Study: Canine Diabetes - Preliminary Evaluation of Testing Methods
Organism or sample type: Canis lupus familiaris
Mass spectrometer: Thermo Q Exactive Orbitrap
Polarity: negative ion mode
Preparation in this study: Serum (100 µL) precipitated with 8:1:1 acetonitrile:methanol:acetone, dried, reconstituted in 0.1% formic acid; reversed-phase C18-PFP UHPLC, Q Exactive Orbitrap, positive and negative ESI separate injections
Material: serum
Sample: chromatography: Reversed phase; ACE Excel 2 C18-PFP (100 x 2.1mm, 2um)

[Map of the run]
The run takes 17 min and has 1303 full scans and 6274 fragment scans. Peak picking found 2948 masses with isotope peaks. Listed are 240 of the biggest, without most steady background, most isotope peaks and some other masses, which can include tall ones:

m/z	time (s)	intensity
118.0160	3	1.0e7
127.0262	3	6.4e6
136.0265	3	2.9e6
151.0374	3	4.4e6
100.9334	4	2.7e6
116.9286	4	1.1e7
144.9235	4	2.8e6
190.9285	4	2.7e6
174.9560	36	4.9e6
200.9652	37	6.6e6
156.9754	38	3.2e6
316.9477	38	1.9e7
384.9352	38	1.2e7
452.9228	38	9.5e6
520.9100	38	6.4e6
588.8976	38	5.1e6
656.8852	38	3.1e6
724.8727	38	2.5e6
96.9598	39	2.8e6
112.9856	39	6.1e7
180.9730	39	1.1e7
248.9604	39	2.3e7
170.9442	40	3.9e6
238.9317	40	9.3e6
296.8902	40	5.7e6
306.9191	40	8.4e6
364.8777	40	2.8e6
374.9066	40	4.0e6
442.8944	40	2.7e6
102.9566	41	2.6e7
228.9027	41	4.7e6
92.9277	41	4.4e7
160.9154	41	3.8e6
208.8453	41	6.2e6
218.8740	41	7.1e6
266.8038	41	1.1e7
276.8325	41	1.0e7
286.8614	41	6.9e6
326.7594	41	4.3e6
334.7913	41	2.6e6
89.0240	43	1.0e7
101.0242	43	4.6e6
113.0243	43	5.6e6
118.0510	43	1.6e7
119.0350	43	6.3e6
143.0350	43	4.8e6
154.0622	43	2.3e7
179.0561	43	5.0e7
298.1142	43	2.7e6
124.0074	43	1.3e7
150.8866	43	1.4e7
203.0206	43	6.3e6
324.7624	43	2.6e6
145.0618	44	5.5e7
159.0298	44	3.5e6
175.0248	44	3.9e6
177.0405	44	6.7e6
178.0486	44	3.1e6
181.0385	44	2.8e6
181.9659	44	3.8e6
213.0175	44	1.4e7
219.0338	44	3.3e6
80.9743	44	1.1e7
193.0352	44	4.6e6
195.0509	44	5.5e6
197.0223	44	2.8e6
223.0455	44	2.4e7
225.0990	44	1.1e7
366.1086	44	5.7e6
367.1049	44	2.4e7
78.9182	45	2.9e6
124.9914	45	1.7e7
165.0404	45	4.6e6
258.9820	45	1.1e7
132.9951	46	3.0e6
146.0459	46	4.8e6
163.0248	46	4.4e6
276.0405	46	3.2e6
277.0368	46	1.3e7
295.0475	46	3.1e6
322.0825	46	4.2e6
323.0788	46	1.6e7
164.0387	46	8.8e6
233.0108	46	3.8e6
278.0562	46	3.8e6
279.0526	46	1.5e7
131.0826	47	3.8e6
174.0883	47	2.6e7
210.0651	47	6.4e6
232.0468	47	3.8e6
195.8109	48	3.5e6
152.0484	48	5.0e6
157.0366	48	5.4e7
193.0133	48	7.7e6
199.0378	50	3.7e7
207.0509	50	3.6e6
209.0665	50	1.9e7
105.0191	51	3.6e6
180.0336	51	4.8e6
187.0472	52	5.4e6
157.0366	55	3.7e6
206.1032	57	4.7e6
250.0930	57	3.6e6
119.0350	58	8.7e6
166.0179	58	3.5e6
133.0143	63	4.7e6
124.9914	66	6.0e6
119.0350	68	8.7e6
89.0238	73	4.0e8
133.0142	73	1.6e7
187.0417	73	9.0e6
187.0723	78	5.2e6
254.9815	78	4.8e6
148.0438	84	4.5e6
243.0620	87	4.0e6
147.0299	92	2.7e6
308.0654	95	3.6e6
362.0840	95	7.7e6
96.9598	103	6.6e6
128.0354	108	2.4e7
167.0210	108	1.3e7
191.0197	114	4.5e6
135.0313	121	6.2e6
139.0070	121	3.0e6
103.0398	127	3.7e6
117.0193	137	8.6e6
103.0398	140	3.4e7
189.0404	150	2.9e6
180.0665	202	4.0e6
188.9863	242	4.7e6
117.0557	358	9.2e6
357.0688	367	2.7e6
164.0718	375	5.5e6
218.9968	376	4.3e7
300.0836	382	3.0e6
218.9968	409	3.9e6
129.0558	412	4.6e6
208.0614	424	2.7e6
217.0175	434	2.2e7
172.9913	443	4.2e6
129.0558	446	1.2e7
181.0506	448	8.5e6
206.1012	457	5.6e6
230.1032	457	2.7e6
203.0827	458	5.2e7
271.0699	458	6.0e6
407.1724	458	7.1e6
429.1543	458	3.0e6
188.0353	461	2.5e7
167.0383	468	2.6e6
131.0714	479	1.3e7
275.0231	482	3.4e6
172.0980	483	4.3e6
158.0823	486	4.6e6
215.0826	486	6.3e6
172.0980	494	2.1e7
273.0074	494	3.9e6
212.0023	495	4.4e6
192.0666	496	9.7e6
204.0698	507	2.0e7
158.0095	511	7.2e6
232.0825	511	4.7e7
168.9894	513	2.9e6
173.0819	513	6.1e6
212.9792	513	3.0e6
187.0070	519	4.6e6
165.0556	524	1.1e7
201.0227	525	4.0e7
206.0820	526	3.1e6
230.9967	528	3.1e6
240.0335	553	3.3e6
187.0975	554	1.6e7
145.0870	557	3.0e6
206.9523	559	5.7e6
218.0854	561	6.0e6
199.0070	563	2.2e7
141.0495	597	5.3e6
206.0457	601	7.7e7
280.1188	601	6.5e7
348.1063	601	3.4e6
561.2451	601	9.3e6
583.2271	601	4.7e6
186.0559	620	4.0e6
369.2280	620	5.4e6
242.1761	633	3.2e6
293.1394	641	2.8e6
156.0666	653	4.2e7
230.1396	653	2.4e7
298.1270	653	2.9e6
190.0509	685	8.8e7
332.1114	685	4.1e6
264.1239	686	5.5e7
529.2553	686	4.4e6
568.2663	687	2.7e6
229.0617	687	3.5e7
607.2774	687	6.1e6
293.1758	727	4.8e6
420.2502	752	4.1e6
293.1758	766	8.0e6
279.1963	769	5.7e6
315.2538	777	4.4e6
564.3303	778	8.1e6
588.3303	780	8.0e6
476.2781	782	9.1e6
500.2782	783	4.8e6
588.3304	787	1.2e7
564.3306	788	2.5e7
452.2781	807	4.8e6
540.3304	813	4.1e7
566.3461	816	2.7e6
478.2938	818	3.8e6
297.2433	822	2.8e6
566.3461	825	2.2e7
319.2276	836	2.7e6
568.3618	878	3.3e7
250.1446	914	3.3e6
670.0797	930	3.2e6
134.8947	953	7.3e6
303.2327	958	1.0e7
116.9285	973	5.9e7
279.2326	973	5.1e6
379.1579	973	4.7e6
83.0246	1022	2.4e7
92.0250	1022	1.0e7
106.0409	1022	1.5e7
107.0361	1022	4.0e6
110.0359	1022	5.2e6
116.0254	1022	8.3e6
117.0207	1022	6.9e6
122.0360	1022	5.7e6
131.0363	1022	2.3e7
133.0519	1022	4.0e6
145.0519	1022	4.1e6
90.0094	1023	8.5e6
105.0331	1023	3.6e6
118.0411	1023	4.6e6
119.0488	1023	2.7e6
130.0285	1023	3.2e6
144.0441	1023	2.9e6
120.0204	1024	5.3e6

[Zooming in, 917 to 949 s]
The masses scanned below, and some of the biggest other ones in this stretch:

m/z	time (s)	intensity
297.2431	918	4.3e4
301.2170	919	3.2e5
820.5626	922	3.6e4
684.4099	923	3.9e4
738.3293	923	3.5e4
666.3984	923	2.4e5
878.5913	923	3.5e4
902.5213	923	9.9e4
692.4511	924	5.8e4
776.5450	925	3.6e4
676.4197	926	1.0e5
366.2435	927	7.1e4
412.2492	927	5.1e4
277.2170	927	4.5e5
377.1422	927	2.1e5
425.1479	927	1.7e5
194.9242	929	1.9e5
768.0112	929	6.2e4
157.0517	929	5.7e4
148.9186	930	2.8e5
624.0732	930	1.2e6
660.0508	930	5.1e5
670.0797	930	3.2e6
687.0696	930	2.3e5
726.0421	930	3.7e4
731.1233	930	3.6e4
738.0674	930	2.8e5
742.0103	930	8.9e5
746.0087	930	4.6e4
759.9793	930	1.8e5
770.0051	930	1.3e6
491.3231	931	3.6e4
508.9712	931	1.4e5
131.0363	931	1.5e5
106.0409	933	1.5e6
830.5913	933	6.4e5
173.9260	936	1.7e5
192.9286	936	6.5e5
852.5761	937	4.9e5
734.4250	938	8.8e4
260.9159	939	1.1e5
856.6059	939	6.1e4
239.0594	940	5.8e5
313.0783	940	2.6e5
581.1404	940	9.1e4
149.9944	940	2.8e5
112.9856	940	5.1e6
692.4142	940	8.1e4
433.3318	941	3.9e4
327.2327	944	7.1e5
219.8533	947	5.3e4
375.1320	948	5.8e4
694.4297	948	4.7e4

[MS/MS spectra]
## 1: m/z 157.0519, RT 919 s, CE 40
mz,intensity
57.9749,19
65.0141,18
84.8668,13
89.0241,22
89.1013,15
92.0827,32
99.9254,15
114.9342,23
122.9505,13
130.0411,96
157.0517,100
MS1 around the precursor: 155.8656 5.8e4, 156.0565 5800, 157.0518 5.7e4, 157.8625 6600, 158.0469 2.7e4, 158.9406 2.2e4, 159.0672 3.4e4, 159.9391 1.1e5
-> Best ion formula, uncertain: C8H5N4-. A better scan would help confirm this.

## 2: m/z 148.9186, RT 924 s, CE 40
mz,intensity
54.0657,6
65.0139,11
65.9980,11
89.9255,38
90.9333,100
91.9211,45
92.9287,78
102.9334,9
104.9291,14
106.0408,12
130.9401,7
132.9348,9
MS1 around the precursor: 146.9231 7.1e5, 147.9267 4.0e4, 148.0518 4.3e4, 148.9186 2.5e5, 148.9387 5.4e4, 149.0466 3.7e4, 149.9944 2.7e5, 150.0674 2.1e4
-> Likely inorganic or metal-containing ion.

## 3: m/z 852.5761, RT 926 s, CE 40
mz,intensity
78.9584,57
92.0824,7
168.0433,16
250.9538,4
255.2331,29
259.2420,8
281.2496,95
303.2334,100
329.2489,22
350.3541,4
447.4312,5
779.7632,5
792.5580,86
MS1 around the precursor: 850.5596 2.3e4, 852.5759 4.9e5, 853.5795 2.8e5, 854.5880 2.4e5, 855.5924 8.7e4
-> PC 18:1_20:4, C46H82NO8P, [M+HCOO]-; phosphatidylcholine by its class-specific fragments.
Fragment ions: 78.9584 O3P- | 168.0433 C4H11NO4P- | 255.2331 C16H31O2- | 281.2496 C18H33O2- | 303.2334 C20H31O2- | 329.2489 C22H33O2-

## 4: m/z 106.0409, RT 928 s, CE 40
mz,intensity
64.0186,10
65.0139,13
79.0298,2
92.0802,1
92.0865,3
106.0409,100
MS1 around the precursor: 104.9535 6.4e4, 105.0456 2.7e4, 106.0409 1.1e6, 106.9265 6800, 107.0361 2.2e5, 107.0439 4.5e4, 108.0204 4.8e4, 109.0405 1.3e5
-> Likely formula C5H5N3 ([M-H]-, ion C5H4N3-).
Possible structures for C5H5N3 [M-H]- (probability): 6% 2-(1-aminoethylidene)propanedinitrile, CC(N)=C(C#N)C#N | 5% CC(CC#N)=NC#N (in silico) | 89% something else
Fragment ions: 64.0186 C4H2N- (loss of CH2N2) | 65.0139 C3HN2- (loss of C2H3N) | 79.0298 C4H3N2- (loss of HCN) | 106.0409 C5H4N3- (precursor)

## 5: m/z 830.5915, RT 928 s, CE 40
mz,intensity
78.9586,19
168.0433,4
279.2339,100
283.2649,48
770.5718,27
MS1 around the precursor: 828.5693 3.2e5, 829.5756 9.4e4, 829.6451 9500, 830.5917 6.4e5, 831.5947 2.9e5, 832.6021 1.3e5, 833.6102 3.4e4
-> [M+HCOO]- of PC 18:0_18:2, C44H84NO8P (rule-based lipid annotation). Double-bond positions are not determined.
Fragment ions: 78.9586 O3P- | 168.0433 C4H11NO4P- | 279.2339 C18H31O2- | 283.2649 C18H35O2- | 770.5718 C43H81NO8P- (loss of C2H4O2)

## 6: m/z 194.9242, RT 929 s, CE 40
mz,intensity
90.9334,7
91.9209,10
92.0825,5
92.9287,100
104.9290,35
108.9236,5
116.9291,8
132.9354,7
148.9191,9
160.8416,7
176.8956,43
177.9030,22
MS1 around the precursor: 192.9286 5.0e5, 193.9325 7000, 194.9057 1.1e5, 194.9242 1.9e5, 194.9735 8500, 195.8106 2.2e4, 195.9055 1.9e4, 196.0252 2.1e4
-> Likely inorganic or metal-containing ion.

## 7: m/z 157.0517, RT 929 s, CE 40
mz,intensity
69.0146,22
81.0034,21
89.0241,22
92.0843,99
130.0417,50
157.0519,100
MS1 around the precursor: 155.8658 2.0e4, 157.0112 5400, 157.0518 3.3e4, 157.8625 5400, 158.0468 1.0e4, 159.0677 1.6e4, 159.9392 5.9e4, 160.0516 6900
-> Best ion formula, uncertain: C8H5N4-. A better scan would help confirm this. Some main peaks are unassigned, so the spectrum may be mixed.

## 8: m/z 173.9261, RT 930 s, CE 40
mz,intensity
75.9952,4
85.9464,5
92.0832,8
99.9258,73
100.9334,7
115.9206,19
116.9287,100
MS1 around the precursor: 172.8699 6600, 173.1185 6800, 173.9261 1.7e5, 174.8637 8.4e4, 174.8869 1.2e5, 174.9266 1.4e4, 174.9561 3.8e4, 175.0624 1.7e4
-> Likely inorganic or metal-containing ion.

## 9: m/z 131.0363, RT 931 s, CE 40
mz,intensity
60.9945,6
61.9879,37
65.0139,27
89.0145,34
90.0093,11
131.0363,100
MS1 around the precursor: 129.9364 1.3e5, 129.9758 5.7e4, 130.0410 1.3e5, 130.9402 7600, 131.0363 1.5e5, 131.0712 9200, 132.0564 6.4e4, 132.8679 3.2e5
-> Ion formula C6H3N4-; adduct and structure open.
Fragment ions: 65.0139 C3HN2- (loss of C3H2N2) | 90.0093 C4N3- (loss of C2H3N) | 131.0363 C6H3N4- (precursor)

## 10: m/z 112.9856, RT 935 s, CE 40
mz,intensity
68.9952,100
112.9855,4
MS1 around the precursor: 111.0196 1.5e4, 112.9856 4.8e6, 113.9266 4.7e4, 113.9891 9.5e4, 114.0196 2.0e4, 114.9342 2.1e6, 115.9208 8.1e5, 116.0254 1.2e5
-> Likely formula C2HF3O2 ([M-H]-, ion C2F3O2-).
Possible structures for C2HF3O2 [M-H]- (probability): 31% Trifluoroacetic acid, O=C(O)C(F)(F)F | 6% 2,2-difluoro-2-hydroxyacetyl fluoride, O=C(F)C(O)(F)F | 63% something else
Fragment ions: 68.9952 CF3- (loss of CO2) | 112.9855 C2F3O2- (precursor)

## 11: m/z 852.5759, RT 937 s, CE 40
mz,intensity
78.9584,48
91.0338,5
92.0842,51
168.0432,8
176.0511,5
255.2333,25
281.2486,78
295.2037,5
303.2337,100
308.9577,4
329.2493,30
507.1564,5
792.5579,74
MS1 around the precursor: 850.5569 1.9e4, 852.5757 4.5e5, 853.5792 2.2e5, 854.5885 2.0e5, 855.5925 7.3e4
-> Lipid: PC 18:1_20:4 (C46H82NO8P, [M+HCOO]-).
Fragment ions: 78.9584 O3P- | 168.0432 C4H11NO4P- | 255.2333 C16H31O2- | 281.2486 C18H33O2- | 295.2037 C14H32O4P- | 303.2337 C20H31O2- | 329.2493 C22H33O2-

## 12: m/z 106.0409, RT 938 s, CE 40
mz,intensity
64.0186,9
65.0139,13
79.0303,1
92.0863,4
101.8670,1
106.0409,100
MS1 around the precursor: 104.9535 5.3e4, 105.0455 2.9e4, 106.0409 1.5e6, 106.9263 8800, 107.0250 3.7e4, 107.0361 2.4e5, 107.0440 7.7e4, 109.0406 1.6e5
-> Likely formula C5H5N3 ([M-H]-, ion C5H4N3-).
Possible structures for C5H5N3 [M-H]- (probability): 6% 2-(1-aminoethylidene)propanedinitrile, CC(N)=C(C#N)C#N | 5% CC(CC#N)=NC#N (in silico) | 89% something else
Fragment ions: 64.0186 C4H2N- (loss of CH2N2) | 65.0139 C3HN2- (loss of C2H3N) | 79.0303 C4H3N2- (loss of HCN) | 106.0409 C5H4N3- (precursor)

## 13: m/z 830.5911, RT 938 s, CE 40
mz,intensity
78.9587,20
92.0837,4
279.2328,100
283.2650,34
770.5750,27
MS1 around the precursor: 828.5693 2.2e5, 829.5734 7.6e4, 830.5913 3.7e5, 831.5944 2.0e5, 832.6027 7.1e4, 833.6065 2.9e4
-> phosphatidylcholine; PC 18:0_18:2; C44H84NO8P; [M+HCOO]-.
Fragment ions: 78.9587 O3P- | 279.2328 C18H31O2- | 283.2650 C18H35O2-

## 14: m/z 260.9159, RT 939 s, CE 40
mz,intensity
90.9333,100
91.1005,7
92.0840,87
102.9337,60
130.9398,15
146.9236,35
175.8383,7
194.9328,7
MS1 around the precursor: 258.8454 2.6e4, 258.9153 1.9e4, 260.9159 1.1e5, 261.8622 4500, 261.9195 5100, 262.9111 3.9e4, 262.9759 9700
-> Likely inorganic or metal-containing ion.

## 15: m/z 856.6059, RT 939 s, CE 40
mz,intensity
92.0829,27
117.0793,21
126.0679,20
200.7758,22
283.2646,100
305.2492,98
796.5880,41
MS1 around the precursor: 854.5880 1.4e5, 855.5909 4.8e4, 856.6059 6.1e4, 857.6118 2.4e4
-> [M+HCOO]- of PC 18:0_20:3, C46H86NO8P (rule-based lipid annotation).
Fragment ions: 283.2646 C18H35O2- | 305.2492 C20H33O2- | 796.5880 C45H83NO8P- (loss of C2H4O2)

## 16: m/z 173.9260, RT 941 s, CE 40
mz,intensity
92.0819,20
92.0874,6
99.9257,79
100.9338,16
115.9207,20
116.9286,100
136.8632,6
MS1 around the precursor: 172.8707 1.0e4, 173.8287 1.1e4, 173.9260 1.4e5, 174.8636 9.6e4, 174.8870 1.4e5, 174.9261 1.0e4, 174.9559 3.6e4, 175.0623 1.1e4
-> Likely inorganic or metal-containing ion.

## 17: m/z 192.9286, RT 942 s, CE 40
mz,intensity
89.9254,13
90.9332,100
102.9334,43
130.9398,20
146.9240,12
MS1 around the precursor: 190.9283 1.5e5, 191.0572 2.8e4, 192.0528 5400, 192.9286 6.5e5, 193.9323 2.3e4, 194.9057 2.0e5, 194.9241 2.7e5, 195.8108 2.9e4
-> Likely inorganic or metal-containing ion.

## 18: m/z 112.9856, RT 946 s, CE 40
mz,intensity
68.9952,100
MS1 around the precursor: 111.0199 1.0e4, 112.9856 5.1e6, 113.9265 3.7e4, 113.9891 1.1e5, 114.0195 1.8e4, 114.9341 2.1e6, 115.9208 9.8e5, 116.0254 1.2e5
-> [M-H]- of C2HF3O2, probably Trifluoroacetic acid, O=C(O)C(F)(F)F.
Possible structures for C2HF3O2 [M-H]- (probability): 81% Trifluoroacetic acid, O=C(O)C(F)(F)F | 19% something else
Fragment ions: 68.9952 CF3- (loss of CO2)

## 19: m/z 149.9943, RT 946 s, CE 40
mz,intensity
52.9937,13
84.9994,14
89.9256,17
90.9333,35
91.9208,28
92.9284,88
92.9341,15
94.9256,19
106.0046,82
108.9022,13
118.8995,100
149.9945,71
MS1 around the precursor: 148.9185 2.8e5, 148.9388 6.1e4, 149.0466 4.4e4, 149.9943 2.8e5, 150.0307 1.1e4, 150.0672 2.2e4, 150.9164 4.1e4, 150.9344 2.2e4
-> Likely inorganic or metal-containing ion.

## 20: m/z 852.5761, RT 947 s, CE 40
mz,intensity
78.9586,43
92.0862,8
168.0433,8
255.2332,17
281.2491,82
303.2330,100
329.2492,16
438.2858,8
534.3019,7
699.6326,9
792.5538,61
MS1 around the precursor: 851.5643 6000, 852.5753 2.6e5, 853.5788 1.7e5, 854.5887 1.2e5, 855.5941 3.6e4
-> [M+HCOO]- of PC 18:1_20:4, C46H82NO8P (rule-based lipid annotation).
Fragment ions: 78.9586 O3P- | 168.0433 C4H11NO4P- | 255.2332 C16H31O2- | 281.2491 C18H33O2- | 303.2330 C20H31O2- | 329.2492 C22H33O2- | 438.2858 C24H40NO6- | 792.5538 C45H79NO8P- (loss of C2H4O2)

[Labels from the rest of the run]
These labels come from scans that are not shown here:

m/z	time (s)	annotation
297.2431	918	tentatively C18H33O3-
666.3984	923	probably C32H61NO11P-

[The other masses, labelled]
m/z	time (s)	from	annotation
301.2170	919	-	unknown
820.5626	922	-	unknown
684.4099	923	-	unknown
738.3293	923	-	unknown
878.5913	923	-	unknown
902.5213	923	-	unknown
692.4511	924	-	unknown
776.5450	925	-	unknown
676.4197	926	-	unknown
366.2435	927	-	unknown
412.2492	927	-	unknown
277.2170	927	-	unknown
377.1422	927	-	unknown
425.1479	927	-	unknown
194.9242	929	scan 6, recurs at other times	probably an inorganic or metal-containing ion (perhaps background, or a peak's tail)
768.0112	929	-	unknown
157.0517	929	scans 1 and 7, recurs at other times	tentatively C8H5N4- (perhaps background, or a peak's tail)
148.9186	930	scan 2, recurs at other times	probably an inorganic or metal-containing ion (perhaps background, or a peak's tail)
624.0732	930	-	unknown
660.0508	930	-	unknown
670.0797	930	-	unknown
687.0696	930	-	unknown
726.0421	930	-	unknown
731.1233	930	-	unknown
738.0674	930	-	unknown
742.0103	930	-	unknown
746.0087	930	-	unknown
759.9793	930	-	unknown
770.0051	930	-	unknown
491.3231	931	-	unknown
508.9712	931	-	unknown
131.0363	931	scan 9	C6H3N4-
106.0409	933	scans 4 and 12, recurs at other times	probably C5H5N3 [M-H]- (perhaps background, or a peak's tail)
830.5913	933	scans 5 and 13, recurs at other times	PC 18:0_18:2, C44H84NO8P [M+HCOO]- (perhaps background, or a peak's tail)
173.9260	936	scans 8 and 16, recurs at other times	probably an inorganic or metal-containing ion (perhaps background, or a peak's tail)
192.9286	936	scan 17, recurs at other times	probably an inorganic or metal-containing ion (perhaps background, or a peak's tail)
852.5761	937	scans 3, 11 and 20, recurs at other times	PC 18:1_20:4, C46H82NO8P [M+HCOO]- (perhaps background, or a peak's tail)
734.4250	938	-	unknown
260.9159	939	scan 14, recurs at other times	probably an inorganic or metal-containing ion (perhaps background, or a peak's tail)
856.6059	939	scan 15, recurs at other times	PC 18:0_20:3, C46H86NO8P [M+HCOO]- (perhaps background, or a peak's tail)
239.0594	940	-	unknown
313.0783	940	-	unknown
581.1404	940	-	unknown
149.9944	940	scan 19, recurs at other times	probably an inorganic or metal-containing ion (perhaps background, or a peak's tail)
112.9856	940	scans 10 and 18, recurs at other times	likely Trifluoroacetic acid, C2HF3O2 [M-H]-, usually a lab contaminant (perhaps background, or a peak's tail)
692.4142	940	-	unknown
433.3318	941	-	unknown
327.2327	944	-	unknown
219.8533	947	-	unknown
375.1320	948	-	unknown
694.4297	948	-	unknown